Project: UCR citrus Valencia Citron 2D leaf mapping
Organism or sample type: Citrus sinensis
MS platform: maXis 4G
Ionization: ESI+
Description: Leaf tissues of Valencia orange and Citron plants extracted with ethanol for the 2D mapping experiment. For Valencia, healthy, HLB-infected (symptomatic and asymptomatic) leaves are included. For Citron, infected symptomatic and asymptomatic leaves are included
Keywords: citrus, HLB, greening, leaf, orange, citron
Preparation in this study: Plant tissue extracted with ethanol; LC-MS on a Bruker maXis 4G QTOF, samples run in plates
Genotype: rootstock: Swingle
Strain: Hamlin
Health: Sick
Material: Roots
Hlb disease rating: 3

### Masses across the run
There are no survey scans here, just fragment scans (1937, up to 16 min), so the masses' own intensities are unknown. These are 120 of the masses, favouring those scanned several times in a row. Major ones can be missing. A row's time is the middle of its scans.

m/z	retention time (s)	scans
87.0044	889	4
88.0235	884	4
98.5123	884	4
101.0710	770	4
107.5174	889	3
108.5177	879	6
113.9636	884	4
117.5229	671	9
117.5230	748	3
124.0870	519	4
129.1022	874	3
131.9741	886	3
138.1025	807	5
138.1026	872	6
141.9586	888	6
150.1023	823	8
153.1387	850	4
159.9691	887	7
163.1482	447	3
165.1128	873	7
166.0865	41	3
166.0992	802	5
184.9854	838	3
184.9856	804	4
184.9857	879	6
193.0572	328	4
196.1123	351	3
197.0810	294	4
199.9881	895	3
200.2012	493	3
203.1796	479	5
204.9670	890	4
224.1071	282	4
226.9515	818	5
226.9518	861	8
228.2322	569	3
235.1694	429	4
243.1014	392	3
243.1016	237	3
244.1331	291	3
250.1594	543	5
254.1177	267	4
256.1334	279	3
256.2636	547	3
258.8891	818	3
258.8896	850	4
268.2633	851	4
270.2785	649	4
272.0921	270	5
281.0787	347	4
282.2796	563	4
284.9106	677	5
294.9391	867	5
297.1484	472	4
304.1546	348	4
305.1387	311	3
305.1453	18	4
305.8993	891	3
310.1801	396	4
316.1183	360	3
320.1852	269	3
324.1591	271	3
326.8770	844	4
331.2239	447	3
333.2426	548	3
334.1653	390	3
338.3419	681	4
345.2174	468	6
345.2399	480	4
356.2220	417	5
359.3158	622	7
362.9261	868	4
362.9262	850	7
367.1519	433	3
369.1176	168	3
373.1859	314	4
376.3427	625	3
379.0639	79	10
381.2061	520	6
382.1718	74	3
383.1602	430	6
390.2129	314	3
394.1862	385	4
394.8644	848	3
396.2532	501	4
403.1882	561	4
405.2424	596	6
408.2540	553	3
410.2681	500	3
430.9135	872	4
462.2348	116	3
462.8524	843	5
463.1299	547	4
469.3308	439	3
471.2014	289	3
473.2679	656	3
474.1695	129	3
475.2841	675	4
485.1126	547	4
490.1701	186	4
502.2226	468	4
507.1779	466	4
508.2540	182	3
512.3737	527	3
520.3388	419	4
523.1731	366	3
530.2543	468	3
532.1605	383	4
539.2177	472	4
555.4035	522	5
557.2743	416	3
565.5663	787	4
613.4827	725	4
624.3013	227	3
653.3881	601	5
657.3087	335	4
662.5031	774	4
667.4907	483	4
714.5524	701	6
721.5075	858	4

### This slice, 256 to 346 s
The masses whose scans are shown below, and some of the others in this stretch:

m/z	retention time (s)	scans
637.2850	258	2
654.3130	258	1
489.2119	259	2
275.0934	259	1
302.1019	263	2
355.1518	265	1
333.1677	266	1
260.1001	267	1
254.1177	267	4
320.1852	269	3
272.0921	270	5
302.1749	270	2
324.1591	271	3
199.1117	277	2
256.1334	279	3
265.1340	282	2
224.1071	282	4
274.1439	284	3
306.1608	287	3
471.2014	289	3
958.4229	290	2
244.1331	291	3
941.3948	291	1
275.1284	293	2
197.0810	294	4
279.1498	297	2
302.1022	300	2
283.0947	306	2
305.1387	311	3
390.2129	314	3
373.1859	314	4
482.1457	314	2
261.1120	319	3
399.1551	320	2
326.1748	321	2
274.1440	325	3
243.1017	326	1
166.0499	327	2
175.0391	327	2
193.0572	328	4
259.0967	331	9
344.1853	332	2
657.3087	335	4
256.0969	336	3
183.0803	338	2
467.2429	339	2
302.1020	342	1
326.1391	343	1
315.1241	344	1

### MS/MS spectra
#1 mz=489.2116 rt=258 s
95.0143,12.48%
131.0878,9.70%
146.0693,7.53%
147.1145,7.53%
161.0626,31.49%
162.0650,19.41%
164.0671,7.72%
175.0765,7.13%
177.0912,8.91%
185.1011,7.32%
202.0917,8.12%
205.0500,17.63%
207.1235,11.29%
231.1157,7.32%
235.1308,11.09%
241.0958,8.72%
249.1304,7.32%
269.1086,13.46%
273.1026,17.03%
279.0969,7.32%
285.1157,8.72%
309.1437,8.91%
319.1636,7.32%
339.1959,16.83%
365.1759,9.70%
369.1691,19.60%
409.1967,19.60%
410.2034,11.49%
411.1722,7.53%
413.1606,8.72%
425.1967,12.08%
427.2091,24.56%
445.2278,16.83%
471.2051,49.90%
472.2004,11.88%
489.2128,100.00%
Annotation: Tentative composition C26H33O9+.

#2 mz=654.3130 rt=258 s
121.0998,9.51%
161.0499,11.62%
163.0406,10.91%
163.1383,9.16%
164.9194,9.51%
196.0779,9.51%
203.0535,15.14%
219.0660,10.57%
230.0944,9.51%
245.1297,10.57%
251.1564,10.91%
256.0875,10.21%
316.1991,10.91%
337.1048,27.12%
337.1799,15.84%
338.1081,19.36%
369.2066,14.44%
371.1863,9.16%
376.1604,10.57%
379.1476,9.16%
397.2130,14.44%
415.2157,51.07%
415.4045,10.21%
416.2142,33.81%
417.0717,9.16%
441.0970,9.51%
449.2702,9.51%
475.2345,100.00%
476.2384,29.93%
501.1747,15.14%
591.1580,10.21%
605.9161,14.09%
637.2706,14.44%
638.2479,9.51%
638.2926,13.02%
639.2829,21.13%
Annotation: Tentative composition C38H44N3O7+. This scan alone may not settle the call. (p = 0.73).
Peak formulas, by exact mass:
  121.0998 C9H13+
  219.0660 C12H11O4+
  230.0944 C17H12N+
  245.1297 C14H17N2O2+
  256.0875 C17H10N3+
  337.1799 C22H25O3+
  369.2066 C23H29O4+
  371.1863 C22H27O5+
  379.1476 C18H23N2O7+
  415.2157 C30H27N2+
  417.0717 C22H13N2O7+
  441.0970 C26H17O7+
  449.2702 C29H37O4+

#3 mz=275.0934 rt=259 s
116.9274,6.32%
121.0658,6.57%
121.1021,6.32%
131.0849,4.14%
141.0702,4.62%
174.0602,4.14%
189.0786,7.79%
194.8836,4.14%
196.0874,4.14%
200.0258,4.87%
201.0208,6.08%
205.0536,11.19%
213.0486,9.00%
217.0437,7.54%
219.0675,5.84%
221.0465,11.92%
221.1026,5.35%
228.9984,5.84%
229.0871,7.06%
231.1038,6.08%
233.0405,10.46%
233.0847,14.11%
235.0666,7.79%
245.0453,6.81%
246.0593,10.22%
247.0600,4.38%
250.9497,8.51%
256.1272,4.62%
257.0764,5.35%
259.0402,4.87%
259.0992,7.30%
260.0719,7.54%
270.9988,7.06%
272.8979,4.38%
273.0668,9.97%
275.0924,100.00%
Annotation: The ion is C15H15O5+. This scan alone may not settle the call.

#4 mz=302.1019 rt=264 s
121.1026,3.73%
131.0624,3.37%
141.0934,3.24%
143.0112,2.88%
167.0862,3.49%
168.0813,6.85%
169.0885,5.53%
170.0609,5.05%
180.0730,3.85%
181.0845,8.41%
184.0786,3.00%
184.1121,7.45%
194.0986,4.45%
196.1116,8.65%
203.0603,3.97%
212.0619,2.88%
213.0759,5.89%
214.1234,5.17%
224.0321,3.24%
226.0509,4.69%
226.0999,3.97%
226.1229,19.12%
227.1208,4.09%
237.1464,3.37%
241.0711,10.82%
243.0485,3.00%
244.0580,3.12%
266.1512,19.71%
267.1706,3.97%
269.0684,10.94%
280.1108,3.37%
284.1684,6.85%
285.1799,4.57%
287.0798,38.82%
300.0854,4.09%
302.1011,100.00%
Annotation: Tentative composition C16H16NO5+. (p = 0.69).
Peak formulas, by exact mass:
  167.0862 C13H11+ (C3H5NO5 lost)
  168.0813 C12H10N+ (C4H6O5 lost)
  170.0609 C11H8NO+ (C5H8O4 lost)
  181.0845 C10H13O3+ (C6H3NO2 lost)
  184.1121 C13H14N+ (C3H2O5 lost)
  196.1116 C14H14N+ (C2H2O5 lost)
  213.0759 C10H13O5+ (C6H3N lost)
  214.1234 C14H16NO+ (C2O4 lost)
  226.0509 C13H8NO3+ (C3H8O2 lost)
  244.0580 C13H10NO4+ (C3H6O lost)
  302.1011 precursor

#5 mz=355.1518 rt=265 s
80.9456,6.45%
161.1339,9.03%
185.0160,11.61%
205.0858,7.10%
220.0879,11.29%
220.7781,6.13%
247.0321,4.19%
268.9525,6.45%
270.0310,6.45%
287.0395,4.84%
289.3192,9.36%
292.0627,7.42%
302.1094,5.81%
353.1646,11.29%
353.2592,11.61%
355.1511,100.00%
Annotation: The ion is C19H24NaO5+. This ion alone may not settle the call.

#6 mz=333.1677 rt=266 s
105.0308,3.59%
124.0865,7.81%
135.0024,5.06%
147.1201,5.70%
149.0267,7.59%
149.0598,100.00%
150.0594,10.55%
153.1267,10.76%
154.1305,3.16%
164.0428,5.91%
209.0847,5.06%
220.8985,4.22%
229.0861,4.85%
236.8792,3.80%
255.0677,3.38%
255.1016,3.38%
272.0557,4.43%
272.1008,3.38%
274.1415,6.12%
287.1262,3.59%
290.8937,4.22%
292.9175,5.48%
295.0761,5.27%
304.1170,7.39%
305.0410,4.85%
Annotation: Tentative composition C19H25O5+. This scan alone may not settle the call. (p = 0.81).
Peak formulas, by exact mass:
  149.0598 C9H9O2+ (C10H16O3 lost)
  153.1267 C10H17O+ (C9H8O4 lost)
  229.0861 C14H13O3+ (C5H12O2 lost)

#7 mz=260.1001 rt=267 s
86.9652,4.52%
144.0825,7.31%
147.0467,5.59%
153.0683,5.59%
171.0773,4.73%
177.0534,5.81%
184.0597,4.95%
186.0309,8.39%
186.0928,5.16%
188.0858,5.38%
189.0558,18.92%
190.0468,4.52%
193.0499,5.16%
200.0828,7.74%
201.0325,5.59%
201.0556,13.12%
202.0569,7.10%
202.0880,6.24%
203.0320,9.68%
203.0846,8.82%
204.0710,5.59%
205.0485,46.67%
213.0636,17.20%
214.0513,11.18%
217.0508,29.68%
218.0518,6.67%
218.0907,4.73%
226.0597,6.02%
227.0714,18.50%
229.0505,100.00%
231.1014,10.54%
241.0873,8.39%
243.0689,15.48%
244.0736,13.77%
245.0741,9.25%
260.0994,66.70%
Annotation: Tentative composition C15H15O4+. What was isolated is the M+1 isotope of that ion. (p = 0.83)

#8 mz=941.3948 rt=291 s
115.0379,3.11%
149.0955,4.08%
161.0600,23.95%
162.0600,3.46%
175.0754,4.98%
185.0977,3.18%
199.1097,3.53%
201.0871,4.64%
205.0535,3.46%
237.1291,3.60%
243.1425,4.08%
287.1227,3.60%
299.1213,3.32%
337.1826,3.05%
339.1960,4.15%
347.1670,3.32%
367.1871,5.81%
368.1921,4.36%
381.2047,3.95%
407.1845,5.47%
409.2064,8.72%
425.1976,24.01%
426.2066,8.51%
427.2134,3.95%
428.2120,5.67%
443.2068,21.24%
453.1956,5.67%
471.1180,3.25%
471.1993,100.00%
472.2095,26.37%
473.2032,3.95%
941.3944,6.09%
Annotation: The ion is C52H61O16+. (p = 0.98).
Peak formulas, by exact mass:
  149.0955 C10H13O+
  161.0600 C10H9O2+
  175.0754 C11H11O2+
  339.1960 C22H27O3+
  367.1871 C23H27O4+
  407.1845 C25H27O5+
  409.2064 C18H33O10+
  443.2068 C25H31O7+
  453.1956 C19H33O12+
  941.3944 precursor

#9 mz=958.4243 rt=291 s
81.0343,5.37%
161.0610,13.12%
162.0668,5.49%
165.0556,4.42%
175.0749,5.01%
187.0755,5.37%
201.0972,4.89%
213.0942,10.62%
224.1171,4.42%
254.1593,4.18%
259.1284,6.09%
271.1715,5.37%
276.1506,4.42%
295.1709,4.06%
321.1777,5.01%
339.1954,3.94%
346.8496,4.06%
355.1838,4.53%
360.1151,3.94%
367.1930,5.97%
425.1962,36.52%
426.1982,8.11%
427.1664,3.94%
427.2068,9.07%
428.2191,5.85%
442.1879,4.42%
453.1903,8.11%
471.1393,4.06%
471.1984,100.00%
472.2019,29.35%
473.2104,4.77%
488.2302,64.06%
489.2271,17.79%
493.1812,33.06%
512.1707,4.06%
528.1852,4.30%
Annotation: Tentatively Limonin, CC1(C)OC2CC(=O)OCC23C1CC(=O)C1(C)C3CCC2(C)C(c3ccoc3)OC(=O)C3OC321 (C26H30O8, [2M+NH4]+). This ion alone may not settle the call. (p = 0.54).
Peak formulas, by exact mass:
  81.0343 C5H5O+
  161.0610 C10H9O2+
  165.0556 C9H9O3+
  175.0749 C11H11O2+
  187.0755 C12H11O2+
  254.1593 C10H24NO6+
  271.1715 C18H23O2+
  295.1709 C20H23O2+
  425.1962 C25H29O6+
  427.2068 C32H27O+
  453.1903 C26H29O7+
  473.2104 C33H29O3+
  489.2271 C30H33O6+
  512.1707 C30H26NO7+
  528.1852 C27H30NO10+

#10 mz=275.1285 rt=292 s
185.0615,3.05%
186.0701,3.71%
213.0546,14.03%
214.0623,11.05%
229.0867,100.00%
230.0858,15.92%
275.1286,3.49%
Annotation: C16H19O4+; most likely C16H18O4 as [M+H]+. No structure assigned. (p = 0.98). Likely class: Coumarins and derivatives.
Peak formulas, by exact mass:
  213.0546 C13H9O3+
  229.0867 C14H13O3+ (C2H6O lost)
  275.1286 precursor
Chance of each structure for C16H18O4 [M+H]+:
  CCOC(C)(C)C=Cc1cc2ccc(=O)oc2cc1O (in silico) 0.06
  CCOC(C)(C)C1Cc2cc3ccc(=O)oc3cc2O1 (in silico) 0.05
  CCOC1Cc2cc3ccc(=O)oc3cc2OC1(C)C (in silico) 0.03
  other 0.86

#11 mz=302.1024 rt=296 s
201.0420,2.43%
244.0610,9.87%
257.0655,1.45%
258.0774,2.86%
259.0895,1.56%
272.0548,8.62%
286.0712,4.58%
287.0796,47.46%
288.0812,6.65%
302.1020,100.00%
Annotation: C16H16NO5+; most likely C16H15NO5 as [M+H]+. No structure assigned. (p = 1.00). Likely class: Quinolines and derivatives.
Peak formulas, by exact mass:
  244.0610 C13H10NO4+ (C3H6O lost)
  258.0774 C14H12NO4+ (C2H4O lost)
  272.0548 C14H10NO5+ (C2H6 lost)
  286.0712 C15H12NO5+ (CH4 lost)
  302.1020 precursor
Chance of each structure for C16H15NO5 [M+H]+:
  Citpressine I, COc1cc(O)c2c(=O)c3ccc(O)c(OC)c3n(C)c2c1 0.32
  grandisine I, COc1cc(O)c2c(=O)c3ccc(OC)c(O)c3n(C)c2c1 0.09
  other 0.59

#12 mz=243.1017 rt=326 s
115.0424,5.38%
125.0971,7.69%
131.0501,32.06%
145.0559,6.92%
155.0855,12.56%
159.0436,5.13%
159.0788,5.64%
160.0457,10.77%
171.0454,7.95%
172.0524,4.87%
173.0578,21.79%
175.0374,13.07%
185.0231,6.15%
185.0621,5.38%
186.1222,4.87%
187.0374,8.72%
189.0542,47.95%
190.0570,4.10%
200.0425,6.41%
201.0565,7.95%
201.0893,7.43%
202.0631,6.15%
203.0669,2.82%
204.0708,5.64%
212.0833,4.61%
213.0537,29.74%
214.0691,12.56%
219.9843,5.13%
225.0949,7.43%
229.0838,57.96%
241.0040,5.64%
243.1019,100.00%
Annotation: The ion is C15H15O3+. (p = 1.00).
Peak formulas, by exact mass:
  131.0501 C9H7O+ (C6H8O2 lost)
  155.0855 C12H11+ (C3H4O3 lost)
  159.0436 C10H7O2+ (C5H8O lost)
  159.0788 C11H11O+ (C4H4O2 lost)
  171.0454 C11H7O2+ (C4H8O lost)
  175.0374 C10H7O3+ (C5H8 lost)
  187.0374 C11H7O3+ (C4H8 lost)
  189.0542 C11H9O3+ (C4H6 lost)
  201.0893 C13H13O2+ (C2H2O lost)
  213.0537 C13H9O3+ (C2H6 lost)
  229.0838 C14H13O3+ (CH2 lost)
  243.1019 precursor

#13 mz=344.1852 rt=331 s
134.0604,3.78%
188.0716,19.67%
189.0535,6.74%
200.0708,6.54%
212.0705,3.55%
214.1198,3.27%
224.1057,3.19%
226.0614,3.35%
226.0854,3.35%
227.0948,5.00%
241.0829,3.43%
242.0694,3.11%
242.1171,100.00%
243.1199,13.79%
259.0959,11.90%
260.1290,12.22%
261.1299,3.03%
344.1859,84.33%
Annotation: The ion is C20H26NO4+. (p = 1.00). Likely class: Quinolines and derivatives.
Peak formulas, by exact mass:
  188.0716 C11H10NO2+ (C9H16O2 lost)
  189.0535 C11H9O3+ (C9H17NO lost)
  200.0708 C12H10NO2+ (C8H16O2 lost)
  242.1171 C15H16NO2+ (C5H10O2 lost)
  259.0959 C15H15O4+ (C5H11N lost)
  260.1290 C15H18NO3+ (C5H8O lost)
  344.1859 precursor

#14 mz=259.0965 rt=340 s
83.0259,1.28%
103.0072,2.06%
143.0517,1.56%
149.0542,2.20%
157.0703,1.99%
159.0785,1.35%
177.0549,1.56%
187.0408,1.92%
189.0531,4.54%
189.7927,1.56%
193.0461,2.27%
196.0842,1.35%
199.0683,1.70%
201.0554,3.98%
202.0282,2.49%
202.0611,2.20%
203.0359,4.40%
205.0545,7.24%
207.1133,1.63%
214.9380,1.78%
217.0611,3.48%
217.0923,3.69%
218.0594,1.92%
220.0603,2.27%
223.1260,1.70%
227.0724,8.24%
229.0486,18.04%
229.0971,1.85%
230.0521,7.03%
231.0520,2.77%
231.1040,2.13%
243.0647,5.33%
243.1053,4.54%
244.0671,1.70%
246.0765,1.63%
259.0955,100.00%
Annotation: [M+H]+ of C15H14O4; a weak lead is Xanthoxyletin, COc1c2c(cc3oc(=O)ccc13)OC(C)(C)C=C2 or something close to it.

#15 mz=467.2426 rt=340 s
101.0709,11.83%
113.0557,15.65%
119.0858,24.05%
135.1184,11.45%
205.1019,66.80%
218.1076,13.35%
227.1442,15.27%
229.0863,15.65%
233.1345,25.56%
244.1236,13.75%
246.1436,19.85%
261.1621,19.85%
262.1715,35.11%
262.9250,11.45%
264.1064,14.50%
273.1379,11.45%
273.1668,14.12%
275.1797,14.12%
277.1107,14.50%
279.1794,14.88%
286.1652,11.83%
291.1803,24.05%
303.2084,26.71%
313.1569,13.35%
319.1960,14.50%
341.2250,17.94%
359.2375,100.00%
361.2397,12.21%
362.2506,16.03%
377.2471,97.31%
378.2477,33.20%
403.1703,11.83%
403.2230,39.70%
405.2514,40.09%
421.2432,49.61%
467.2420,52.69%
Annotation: Tentative composition C28H35O6+. (p = 0.83).
Peak formulas, by exact mass:
  119.0858 C9H11+
  205.1019 C16H13+
  227.1442 C16H19O+
  229.0863 C14H13O3+
  261.1621 C20H21+
  273.1668 C14H25O5+ (C14H10O lost)
  275.1797 C21H23+ (C7H12O6 lost)
  279.1794 C13H27O6+ (C15H8 lost)
  291.1803 C14H27O6+ (C14H8 lost)
  303.2084 C23H27+ (C5H8O6 lost)
  341.2250 C26H29+ (C2H6O6 lost)
  359.2375 C26H31O+ (C2H4O5 lost)
  377.2471 C26H33O2+ (C2H2O4 lost)
  403.2230 C27H31O3+ (CH2O2 + H2O lost)
  467.2420 precursor

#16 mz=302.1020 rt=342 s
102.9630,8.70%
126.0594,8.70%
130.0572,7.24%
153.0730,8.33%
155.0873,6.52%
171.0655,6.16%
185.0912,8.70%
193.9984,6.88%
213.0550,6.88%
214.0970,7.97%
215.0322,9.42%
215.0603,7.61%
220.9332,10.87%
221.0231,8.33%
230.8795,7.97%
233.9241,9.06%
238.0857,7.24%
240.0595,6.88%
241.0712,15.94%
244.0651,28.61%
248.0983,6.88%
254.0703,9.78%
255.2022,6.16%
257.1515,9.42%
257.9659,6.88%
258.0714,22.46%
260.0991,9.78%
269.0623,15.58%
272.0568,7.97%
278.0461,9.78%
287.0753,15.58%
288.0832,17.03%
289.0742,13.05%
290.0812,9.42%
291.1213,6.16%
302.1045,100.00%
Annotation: Tentative composition C16H16NO5+.

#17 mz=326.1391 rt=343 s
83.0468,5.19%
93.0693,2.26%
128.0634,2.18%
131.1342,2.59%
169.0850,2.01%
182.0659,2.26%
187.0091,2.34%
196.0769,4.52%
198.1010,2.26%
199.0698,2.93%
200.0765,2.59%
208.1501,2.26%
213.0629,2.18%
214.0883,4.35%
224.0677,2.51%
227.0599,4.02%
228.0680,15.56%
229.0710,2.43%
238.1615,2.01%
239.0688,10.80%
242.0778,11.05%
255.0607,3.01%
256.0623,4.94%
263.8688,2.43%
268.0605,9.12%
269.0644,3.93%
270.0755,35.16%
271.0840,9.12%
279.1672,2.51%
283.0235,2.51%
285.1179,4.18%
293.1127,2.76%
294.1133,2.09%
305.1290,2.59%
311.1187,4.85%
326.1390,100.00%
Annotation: Tentative composition C19H20NO4+. This scan alone may not settle the call. (p = 0.75).
Peak formulas, by exact mass:
  93.0693 C7H9+
  169.0850 C9H13O3+ (C10H7NO lost)
  196.0769 C13H10NO+ (C6H10O3 lost)
  239.0688 C15H11O3+ (C4H9NO lost)
  256.0623 C14H10NO4+ (C5H10 lost)
  268.0605 C15H10NO4+ (C4H10 lost)
  270.0755 C15H12NO4+ (C4H8 lost)
  294.1133 C18H16NO3+ (CH4O lost)
  326.1390 precursor
Chance of each structure for C19H19NO4 [M+H]+:
  Glycocitrine-I, CC(C)=CCc1c(O)cc(O)c2c(=O)c3cccc(O)c3n(C)c12 0.13
  Junosine, CC(C)=CCc1c(O)cc2c(c1O)c(=O)c1cccc(O)c1n2C 0.07
  Buxifoliadine C, COc1cc2[nH]c3c(O)cccc3c(=O)c2c(O)c1CC=C(C)C 0.07
  other 0.73

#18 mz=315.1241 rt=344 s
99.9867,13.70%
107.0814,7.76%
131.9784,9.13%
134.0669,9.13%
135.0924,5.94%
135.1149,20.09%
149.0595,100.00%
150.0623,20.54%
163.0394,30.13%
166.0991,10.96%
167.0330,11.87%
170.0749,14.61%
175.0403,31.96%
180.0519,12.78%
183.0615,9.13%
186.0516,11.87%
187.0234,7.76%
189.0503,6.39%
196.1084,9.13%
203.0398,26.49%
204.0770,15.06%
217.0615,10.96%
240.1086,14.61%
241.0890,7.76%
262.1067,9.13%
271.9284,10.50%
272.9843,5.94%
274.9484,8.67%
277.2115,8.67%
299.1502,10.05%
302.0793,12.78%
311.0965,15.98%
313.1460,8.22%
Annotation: Tentative composition C18H19O5+. This scan alone may not settle the call. (p = 0.69).
Peak formulas, by exact mass:
  149.0595 C9H9O2+ (C9H10O3 lost)
  163.0394 C9H7O3+ (C9H12O2 lost)
  167.0330 C8H7O4+ (C10H12O lost)
  175.0403 C10H7O3+ (C8H12O2 lost)

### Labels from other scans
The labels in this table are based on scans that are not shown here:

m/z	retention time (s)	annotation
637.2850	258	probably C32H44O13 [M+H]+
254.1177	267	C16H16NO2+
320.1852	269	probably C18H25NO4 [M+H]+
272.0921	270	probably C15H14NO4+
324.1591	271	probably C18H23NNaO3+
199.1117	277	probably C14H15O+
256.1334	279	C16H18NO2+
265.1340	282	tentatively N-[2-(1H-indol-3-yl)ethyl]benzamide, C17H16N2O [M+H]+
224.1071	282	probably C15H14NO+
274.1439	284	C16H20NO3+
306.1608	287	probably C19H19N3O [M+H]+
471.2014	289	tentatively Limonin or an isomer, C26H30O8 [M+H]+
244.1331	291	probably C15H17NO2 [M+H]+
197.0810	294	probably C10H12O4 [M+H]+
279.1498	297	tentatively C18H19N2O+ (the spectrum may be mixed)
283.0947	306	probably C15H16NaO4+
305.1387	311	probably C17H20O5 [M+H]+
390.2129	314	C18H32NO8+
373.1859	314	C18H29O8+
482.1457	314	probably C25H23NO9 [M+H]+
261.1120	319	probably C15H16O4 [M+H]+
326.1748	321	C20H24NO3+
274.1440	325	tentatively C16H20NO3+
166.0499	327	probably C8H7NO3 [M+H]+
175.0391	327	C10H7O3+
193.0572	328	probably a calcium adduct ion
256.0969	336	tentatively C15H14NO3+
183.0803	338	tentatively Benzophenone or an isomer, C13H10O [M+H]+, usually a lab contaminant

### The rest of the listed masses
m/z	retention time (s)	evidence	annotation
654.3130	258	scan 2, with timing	tentatively C38H44N3O7+, though it may just be [M+NH4]+ of the molecule that gives 637.2850 (C32H44O13)
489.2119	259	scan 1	tentatively C26H33O9+
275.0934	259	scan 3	probably C15H15O5+
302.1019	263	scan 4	tentatively C16H16NO5+
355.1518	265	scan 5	probably C19H24NaO5+
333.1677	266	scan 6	tentatively C19H25O5+
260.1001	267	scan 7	perhaps an isotope peak of C15H15O4+
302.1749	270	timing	probably [M+H-H2O]+ of the molecule that gives 320.1852 (C18H25NO4)
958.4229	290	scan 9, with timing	probably [2M+NH4]+ of the molecule that gives 471.2014 (tentatively Limonin or an isomer)
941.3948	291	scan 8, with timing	probably [2M+H]+ of the molecule that gives 471.2014 (tentatively Limonin or an isomer)
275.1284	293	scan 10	probably C16H18O4 [M+H]+
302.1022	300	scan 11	probably C16H15NO5 [M+H]+
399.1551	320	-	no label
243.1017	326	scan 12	C15H15O3+
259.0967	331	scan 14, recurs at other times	tentatively Xanthoxyletin or an isomer, C15H14O4 [M+H]+ (perhaps background, or a peak's tail)
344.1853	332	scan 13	C20H26NO4+
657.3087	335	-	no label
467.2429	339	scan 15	tentatively C28H35O6+
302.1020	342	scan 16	tentatively C16H16NO5+
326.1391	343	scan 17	tentatively C19H20NO4+
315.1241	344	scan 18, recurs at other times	tentatively C18H19O5+ (perhaps background, or a peak's tail)

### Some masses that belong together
- At 269 s, 2 masses probably come from one molecule, C18H25NO4: 320.1852 [M+H]+ and 302.1749 [M+H-H2O]+.
- At 289 s, 3 masses probably come from one molecule, tentatively Limonin or an isomer (C26H30O8): 471.2014 [M+H]+, 941.3948 [2M+H]+ and 958.4229 [2M+NH4]+.